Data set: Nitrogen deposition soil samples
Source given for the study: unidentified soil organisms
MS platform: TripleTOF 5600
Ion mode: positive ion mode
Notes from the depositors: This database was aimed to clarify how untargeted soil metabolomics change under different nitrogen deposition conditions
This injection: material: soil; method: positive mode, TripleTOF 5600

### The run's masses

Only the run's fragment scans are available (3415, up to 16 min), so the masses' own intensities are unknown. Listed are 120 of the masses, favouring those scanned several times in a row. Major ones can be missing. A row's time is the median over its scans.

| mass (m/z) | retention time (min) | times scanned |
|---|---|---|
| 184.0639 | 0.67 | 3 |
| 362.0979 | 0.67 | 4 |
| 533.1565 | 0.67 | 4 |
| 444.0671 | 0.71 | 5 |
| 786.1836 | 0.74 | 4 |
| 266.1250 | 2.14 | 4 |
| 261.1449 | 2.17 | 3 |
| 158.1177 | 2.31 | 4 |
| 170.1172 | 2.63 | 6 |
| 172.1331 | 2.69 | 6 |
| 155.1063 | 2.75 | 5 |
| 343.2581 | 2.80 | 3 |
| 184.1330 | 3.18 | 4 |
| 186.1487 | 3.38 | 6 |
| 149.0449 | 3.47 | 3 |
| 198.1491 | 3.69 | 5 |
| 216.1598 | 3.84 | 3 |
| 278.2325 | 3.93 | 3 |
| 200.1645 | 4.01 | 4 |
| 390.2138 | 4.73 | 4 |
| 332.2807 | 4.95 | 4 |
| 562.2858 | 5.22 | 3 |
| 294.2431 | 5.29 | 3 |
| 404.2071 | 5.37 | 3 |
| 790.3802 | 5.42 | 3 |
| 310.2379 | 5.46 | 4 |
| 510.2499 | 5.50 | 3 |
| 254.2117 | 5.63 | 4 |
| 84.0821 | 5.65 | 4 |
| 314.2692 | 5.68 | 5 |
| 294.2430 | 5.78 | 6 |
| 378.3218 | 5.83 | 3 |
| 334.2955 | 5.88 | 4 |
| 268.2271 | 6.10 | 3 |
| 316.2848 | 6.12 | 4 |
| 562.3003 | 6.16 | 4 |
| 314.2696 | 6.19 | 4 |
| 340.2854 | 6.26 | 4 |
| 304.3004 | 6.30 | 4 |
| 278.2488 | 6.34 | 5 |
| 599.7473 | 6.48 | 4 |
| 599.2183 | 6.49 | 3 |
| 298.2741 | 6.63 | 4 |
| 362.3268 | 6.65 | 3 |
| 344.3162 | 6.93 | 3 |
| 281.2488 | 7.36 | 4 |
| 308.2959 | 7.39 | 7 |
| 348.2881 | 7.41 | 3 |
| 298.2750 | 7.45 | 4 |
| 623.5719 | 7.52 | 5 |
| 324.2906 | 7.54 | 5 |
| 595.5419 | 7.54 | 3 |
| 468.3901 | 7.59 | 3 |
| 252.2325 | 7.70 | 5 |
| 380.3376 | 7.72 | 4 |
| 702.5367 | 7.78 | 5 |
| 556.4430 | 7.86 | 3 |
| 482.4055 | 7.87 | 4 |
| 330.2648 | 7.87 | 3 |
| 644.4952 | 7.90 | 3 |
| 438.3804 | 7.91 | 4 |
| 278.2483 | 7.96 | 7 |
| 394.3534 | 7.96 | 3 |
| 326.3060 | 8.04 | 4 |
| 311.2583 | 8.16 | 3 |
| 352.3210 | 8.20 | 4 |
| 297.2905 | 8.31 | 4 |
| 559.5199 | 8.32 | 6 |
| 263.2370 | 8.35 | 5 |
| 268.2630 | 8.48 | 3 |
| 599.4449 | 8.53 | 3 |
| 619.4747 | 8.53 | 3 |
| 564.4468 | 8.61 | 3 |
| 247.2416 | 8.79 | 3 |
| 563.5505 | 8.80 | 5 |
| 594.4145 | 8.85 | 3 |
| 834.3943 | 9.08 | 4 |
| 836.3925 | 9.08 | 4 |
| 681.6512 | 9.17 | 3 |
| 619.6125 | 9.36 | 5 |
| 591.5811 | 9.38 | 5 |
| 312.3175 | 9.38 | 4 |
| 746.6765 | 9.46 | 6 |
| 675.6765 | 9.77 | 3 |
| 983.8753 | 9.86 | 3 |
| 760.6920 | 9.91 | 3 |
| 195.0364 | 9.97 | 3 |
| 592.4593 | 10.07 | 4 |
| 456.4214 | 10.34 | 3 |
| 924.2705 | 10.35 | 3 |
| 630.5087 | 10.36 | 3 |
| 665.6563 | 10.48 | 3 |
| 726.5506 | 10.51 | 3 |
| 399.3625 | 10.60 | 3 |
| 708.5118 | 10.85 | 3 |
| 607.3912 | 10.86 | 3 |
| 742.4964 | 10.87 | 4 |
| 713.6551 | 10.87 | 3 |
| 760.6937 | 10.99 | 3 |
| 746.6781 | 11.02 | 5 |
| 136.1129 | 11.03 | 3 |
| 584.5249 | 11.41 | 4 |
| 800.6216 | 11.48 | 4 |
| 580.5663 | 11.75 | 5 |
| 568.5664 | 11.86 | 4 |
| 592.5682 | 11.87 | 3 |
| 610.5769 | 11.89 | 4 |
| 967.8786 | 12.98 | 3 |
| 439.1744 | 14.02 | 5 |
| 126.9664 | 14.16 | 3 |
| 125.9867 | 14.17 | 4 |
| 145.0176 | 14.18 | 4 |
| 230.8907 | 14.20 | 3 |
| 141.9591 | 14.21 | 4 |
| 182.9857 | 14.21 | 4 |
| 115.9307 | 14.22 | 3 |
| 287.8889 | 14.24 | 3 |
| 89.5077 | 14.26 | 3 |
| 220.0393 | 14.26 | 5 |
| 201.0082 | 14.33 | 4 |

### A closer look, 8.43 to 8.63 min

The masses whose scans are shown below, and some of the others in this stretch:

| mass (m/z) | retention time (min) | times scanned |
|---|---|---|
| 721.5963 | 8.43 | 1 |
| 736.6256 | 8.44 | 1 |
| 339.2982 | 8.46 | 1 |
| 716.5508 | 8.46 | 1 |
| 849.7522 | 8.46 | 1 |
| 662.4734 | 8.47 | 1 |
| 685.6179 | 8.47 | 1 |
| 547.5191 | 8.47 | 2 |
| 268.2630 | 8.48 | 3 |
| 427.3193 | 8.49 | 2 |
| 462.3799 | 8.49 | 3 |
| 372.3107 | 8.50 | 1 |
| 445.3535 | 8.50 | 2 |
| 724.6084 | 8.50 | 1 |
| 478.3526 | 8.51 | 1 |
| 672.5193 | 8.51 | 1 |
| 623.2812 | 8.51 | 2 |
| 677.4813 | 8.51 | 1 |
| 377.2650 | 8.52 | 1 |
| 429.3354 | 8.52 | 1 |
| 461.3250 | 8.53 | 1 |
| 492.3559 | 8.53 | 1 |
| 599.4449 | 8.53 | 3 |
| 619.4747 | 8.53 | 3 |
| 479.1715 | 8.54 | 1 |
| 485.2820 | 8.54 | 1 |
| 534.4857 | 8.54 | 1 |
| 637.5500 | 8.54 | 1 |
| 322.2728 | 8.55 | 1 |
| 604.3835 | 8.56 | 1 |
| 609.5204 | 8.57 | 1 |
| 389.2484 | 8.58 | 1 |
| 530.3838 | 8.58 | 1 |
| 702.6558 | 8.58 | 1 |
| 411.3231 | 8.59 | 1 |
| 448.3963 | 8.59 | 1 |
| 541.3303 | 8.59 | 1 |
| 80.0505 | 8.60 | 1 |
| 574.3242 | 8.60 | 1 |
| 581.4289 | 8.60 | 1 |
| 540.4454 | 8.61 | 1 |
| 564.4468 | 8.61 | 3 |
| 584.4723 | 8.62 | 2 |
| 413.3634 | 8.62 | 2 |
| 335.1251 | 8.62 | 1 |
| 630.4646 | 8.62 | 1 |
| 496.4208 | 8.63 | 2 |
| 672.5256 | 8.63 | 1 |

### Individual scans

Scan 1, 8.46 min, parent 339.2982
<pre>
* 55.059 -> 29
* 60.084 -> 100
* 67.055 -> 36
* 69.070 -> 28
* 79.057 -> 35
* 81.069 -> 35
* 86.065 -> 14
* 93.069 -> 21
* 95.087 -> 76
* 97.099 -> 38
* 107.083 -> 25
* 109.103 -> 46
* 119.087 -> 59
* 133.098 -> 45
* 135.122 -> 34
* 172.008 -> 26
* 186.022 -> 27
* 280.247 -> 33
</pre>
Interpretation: Best ion formula, uncertain: C20H39N2O2+. This ion alone may not settle the call. Some main peaks are unassigned, so the spectrum may be mixed.

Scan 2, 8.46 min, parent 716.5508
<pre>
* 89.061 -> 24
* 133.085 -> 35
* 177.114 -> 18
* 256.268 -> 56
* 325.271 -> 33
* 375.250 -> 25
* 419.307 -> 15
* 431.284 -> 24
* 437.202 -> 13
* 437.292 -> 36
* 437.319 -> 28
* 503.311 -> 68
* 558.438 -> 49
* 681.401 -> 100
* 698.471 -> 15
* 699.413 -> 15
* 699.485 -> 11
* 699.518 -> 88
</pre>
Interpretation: Best ion formula, uncertain: C36H78NO12+. This spectrum alone may not be enough to confirm it.

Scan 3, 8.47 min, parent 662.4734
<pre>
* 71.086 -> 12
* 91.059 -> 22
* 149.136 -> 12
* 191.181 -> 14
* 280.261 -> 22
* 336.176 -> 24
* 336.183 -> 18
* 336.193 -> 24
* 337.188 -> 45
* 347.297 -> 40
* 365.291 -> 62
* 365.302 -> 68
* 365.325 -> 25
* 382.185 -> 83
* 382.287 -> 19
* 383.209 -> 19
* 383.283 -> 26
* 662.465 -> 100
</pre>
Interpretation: By mass alone: 71.086 C5H11+. No formula scored well. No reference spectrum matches.

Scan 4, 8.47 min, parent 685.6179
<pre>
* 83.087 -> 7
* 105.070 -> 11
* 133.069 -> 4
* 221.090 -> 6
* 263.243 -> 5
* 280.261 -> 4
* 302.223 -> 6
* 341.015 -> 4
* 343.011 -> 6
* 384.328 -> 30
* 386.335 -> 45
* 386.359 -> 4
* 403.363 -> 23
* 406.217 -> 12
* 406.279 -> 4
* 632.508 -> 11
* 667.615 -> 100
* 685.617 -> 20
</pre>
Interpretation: By mass alone: 105.070 C8H9+, 83.087 C6H11+. No formula scored well. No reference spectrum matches.

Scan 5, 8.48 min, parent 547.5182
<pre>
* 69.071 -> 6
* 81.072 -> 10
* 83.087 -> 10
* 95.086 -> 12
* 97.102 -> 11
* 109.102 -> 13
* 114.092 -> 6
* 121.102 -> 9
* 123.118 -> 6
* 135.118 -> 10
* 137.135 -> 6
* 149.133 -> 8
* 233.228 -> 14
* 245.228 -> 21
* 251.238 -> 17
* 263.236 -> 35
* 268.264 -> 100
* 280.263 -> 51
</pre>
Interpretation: By mass alone: 135.118 C10H15+, 121.102 C9H13+, 109.102 C8H13+, 97.102 C7H13+, 95.086 C7H11+. Tentative formulas, best first: C35H67N2O2+, score 0.34. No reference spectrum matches.

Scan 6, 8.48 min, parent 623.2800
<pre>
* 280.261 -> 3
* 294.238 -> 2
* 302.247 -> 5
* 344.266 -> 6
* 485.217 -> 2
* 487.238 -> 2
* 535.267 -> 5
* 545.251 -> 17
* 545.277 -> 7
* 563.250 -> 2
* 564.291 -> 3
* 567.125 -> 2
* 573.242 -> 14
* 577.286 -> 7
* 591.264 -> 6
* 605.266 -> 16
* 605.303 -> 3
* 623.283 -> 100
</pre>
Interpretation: Tentative formulas, best first: C25H43N4O14+, score 0.09. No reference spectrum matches.

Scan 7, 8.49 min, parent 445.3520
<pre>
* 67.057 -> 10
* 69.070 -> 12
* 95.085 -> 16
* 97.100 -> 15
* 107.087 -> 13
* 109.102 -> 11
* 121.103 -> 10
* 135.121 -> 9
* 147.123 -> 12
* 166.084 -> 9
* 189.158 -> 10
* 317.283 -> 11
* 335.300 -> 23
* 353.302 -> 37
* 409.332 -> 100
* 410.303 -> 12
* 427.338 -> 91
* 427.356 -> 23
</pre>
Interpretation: Precursor loses 2 H2O to 409.332. Best ion formula, uncertain: C25H49O6+. This ion alone may not settle the call.

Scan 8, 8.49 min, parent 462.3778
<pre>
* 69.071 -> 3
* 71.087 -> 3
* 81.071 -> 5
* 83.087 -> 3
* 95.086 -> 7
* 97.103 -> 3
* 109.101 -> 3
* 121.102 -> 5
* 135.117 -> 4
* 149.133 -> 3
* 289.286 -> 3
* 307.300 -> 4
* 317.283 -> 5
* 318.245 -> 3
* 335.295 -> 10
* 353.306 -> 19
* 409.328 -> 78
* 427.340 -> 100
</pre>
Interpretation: Precursor loses H2O + NH3 to 427.340. Fragments: 427.340 C25H47O5+, 353.306 C22H41O3+, 335.295 C22H39O2+, 317.283 C22H37O+, 95.086 C7H11+, 81.071 C6H9+. Probably MG 22:1;O2, C25H48O6, as [M+NH4]+.

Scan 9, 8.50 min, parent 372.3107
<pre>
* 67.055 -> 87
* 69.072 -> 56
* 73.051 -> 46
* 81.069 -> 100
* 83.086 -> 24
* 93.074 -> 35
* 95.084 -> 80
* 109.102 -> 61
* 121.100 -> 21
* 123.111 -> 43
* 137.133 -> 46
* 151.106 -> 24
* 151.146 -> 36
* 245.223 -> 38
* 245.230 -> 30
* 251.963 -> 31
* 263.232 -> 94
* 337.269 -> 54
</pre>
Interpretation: Ion formula C21H42NO4+; adduct and structure open. This scan alone may not settle the call.

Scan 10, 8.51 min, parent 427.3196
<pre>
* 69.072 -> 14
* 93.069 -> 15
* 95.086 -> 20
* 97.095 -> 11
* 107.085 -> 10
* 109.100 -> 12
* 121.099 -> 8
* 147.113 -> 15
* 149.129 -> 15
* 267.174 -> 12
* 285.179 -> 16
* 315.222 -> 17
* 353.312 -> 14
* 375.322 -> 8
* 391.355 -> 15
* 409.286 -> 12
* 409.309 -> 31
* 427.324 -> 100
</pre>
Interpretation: Precursor loses H2O to 409.309. Best ion formula, uncertain: C28H43O3+. This scan alone may not settle the call.

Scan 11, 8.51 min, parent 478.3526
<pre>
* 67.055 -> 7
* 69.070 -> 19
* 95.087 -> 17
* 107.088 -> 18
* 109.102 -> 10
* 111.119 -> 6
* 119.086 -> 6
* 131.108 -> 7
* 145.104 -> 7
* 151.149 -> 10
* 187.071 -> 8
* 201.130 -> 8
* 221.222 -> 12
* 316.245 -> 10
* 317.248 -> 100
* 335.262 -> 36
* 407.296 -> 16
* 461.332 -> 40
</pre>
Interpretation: Assigned product ions: 335.262 C21H35O3+, 317.248 C21H33O2+. Best ion formula, uncertain: C28H48NO5+.

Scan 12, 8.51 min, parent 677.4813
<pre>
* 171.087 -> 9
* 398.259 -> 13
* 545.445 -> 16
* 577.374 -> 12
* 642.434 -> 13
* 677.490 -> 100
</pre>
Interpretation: Ion formula C34H70NaO11+; adduct and structure open. This ion alone may not settle the call.

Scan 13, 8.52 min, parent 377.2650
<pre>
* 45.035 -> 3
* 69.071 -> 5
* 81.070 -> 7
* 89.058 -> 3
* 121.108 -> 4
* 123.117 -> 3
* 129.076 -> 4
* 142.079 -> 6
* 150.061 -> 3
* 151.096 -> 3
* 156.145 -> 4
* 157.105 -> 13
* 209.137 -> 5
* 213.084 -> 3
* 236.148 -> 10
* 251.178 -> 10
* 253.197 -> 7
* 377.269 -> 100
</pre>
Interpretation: Peaks explained: 236.148 C10H22NO5+, 81.070 C6H9+. Best ion formula, uncertain: C18H37N2O6+.

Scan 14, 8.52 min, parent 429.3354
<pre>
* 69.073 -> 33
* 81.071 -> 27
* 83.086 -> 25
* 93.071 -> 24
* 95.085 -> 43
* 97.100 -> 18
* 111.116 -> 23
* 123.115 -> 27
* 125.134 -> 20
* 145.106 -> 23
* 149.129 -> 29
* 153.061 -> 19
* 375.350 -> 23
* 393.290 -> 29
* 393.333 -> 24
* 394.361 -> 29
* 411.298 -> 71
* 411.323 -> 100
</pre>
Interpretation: Precursor loses H2O to 411.323. By mass alone: 111.116 C8H15+, 97.100 C7H13+, 93.071 C7H9+, 83.086 C6H11+, 81.071 C6H9+. Tentative formulas, best first: C23H45N2O5+, score 0.17. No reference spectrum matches.

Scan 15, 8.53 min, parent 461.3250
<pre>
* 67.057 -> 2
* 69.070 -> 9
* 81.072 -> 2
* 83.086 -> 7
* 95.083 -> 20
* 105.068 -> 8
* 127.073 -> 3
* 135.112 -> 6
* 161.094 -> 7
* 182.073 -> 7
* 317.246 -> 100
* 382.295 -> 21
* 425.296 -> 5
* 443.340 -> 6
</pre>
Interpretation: By mass alone: 135.112 C5H15N2O2+, 83.086 C6H11+, 69.070 C5H9+. No formula scored well. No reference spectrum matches.

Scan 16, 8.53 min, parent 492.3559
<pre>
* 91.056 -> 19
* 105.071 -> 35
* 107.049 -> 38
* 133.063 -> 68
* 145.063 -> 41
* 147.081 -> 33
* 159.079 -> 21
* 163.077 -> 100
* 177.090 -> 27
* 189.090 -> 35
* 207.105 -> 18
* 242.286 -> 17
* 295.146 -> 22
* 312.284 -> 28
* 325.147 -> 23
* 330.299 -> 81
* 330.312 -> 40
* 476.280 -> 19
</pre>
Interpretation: By mass alone: 105.071 C8H9+. No formula scored well. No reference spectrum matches.

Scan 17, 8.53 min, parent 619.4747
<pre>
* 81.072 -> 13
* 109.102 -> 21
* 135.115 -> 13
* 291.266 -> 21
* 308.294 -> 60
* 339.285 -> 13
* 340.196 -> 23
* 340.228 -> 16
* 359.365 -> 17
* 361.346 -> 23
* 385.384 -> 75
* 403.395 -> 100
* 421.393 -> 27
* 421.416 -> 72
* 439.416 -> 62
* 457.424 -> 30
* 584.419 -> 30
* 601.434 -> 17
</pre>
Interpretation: Precursor loses C6H10O5 to 457.424. Ion formula C34H67O9+; adduct and structure open. This scan alone may not settle the call. Some main peaks are unassigned, so the spectrum may be mixed.

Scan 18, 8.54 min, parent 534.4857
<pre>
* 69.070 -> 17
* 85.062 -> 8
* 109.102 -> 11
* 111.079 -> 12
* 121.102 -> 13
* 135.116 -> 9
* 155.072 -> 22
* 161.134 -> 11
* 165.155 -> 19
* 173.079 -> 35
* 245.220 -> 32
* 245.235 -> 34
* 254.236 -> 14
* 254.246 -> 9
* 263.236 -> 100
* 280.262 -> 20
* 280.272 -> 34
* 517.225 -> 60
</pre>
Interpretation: By mass alone: 121.102 C9H13+, 109.102 C8H13+, 69.070 C5H9+. No formula scored well. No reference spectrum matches.

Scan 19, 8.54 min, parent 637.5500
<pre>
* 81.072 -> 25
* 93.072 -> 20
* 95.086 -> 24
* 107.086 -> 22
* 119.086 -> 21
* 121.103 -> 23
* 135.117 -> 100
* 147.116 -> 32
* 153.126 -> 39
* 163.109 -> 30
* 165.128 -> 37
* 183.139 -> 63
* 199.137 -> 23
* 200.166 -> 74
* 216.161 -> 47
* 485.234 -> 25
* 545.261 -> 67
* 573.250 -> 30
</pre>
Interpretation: Best ion formula, uncertain: C38H73N2O5+. This scan alone may not settle the call.

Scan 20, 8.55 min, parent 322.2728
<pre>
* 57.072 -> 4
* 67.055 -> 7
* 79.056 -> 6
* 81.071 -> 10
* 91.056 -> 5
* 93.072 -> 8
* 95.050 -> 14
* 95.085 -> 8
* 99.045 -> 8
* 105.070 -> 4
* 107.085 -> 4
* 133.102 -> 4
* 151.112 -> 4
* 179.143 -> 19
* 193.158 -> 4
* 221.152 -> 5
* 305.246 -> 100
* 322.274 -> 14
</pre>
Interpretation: Assigned product ions: 305.246 C20H33O2+, 179.143 C12H19O+, 95.050 C6H7O+. Ion formula C20H36NO2+; adduct and structure open.

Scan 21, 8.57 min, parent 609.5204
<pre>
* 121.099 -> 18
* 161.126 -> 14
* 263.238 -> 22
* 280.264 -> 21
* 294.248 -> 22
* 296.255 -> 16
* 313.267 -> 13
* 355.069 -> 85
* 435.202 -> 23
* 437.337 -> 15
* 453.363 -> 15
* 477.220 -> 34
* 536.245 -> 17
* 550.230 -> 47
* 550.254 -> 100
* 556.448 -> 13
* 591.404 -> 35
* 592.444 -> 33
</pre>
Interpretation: No formula scored well. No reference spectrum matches.

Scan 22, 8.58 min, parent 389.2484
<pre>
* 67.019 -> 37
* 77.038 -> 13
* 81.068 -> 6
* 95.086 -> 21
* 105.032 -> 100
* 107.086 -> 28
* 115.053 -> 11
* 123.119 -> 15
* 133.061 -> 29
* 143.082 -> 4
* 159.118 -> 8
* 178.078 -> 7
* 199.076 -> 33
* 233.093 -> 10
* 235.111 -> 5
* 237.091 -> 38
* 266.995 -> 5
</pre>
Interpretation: By mass alone: 159.118 C12H15+, 123.119 C9H15+, 107.086 C8H11+. Tentative formulas, best first: C19H37N2O4S+, score 0.09. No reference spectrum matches.

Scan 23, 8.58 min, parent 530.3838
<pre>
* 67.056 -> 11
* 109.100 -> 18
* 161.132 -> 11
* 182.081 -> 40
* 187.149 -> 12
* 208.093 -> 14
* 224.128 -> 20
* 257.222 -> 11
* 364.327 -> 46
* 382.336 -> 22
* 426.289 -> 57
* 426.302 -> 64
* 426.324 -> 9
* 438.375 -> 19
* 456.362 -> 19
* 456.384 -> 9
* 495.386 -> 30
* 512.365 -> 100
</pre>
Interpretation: By mass alone: 67.056 C5H7+. No formula scored well. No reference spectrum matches.

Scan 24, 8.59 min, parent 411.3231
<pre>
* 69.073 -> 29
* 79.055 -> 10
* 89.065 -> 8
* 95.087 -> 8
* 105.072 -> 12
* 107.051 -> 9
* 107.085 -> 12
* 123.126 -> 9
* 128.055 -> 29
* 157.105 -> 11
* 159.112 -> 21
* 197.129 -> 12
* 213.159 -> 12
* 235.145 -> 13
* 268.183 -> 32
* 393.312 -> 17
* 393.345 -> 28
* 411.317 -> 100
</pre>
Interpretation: Precursor loses H2O to 393.312. By mass alone: 79.055 C6H7+. No formula scored well. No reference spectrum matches.

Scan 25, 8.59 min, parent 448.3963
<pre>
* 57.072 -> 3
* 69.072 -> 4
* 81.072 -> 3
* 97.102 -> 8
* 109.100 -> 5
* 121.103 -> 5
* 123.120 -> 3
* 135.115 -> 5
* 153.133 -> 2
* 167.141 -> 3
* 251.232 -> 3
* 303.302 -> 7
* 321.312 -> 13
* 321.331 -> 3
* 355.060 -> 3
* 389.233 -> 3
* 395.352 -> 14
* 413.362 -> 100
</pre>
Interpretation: Precursor loses H2O + NH3 to 413.362. By mass alone: 97.102 C7H13+. Tentative formulas, best first: C25H54NO5+, score 0.09. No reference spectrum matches.

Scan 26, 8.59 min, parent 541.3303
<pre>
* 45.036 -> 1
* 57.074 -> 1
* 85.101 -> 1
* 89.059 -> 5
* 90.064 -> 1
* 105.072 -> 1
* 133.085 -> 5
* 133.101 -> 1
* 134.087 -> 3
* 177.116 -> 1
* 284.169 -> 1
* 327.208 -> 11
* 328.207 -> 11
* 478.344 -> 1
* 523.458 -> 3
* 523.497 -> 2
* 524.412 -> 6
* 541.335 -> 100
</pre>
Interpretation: By mass alone: 89.059 C4H9O2+, 85.101 C6H13+. No formula scored well. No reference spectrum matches.

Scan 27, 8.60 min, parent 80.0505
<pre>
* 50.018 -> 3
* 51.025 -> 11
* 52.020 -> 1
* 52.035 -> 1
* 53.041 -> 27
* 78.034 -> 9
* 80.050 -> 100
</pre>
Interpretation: Precursor loses HCN to 53.041. Ion formula C5H6N+; adduct and structure open.

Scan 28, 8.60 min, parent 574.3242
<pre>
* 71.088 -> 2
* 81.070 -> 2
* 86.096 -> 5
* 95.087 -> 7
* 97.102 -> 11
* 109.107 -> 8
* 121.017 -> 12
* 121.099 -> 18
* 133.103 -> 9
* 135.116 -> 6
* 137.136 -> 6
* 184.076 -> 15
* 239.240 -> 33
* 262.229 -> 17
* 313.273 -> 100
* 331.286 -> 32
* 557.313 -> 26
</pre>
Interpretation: A weak lead: SQMG 16:0, C25H48O11S, [M+NH4]+. This scan alone may not settle the call.

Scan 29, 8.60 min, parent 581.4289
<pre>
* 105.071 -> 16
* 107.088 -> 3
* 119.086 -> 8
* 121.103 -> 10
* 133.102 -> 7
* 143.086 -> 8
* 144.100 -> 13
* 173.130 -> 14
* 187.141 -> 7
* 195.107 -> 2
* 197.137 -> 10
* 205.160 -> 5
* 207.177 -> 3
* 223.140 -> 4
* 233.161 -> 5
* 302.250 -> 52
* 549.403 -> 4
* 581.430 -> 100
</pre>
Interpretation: By mass alone: 143.086 C11H11+, 133.102 C10H13+, 121.103 C9H13+. No formula scored well. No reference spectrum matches.

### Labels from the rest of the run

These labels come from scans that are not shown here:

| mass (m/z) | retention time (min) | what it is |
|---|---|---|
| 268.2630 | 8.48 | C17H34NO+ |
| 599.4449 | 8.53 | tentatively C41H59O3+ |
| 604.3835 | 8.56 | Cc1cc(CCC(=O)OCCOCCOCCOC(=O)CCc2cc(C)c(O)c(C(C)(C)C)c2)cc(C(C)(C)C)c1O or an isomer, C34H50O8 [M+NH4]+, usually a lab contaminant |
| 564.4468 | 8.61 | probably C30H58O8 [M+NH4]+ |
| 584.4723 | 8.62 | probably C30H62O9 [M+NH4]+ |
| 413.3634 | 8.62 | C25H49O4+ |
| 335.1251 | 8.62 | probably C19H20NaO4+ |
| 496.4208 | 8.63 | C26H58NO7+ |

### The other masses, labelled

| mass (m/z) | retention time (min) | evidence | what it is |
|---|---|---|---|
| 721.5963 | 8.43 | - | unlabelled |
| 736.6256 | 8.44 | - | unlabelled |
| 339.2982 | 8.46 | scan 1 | tentatively C20H39N2O2+ (the spectrum may be mixed) |
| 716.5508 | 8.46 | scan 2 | tentatively C36H78NO12+ |
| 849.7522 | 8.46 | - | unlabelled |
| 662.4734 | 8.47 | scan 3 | unlabelled |
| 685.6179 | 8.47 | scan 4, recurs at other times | unlabelled (perhaps background, or a peak's tail) |
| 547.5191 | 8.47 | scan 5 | unlabelled |
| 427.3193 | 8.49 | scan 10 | tentatively C28H43O3+ |
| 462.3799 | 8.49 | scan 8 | likely MG 22:1;O2, C25H48O6 [M+NH4]+ |
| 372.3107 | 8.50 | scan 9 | probably C21H42NO4+ |
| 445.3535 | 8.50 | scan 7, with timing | probably [M+H]+ of the molecule that gives 462.3799 (likely MG 22:1;O2) |
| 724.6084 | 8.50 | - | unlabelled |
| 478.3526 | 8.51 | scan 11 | tentatively C28H48NO5+ |
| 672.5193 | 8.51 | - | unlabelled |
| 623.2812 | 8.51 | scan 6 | unlabelled |
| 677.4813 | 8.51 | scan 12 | probably C34H70NaO11+ |
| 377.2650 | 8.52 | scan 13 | tentatively C18H37N2O6+ |
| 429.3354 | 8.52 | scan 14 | unlabelled |
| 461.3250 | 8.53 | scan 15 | unlabelled |
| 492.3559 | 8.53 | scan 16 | unlabelled |
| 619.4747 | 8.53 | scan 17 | probably C34H67O9+ (the spectrum may be mixed) |
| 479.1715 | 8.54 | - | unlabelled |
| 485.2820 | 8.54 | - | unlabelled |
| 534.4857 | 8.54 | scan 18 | unlabelled |
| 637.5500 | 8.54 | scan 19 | tentatively C38H73N2O5+ |
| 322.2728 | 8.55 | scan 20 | C20H36NO2+ |
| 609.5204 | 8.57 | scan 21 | unlabelled |
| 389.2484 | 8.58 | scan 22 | unlabelled |
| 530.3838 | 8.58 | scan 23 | unlabelled |
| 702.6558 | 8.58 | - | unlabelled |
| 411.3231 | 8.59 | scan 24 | unlabelled |
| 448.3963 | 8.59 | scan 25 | unlabelled |
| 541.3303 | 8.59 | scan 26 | unlabelled |
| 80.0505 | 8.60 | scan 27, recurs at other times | probably C5H6N+ (perhaps background, or a peak's tail) |
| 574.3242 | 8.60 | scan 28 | tentatively SQMG 16:0, C25H48O11S [M+NH4]+ |
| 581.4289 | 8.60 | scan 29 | unlabelled |
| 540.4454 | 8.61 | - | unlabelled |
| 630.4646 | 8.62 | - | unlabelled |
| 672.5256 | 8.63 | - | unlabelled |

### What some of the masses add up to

- At 8.49 min, 2 masses probably come from one molecule, likely MG 22:1;O2 (C25H48O6): 462.3799 [M+NH4]+ and 445.3535 [M+H]+.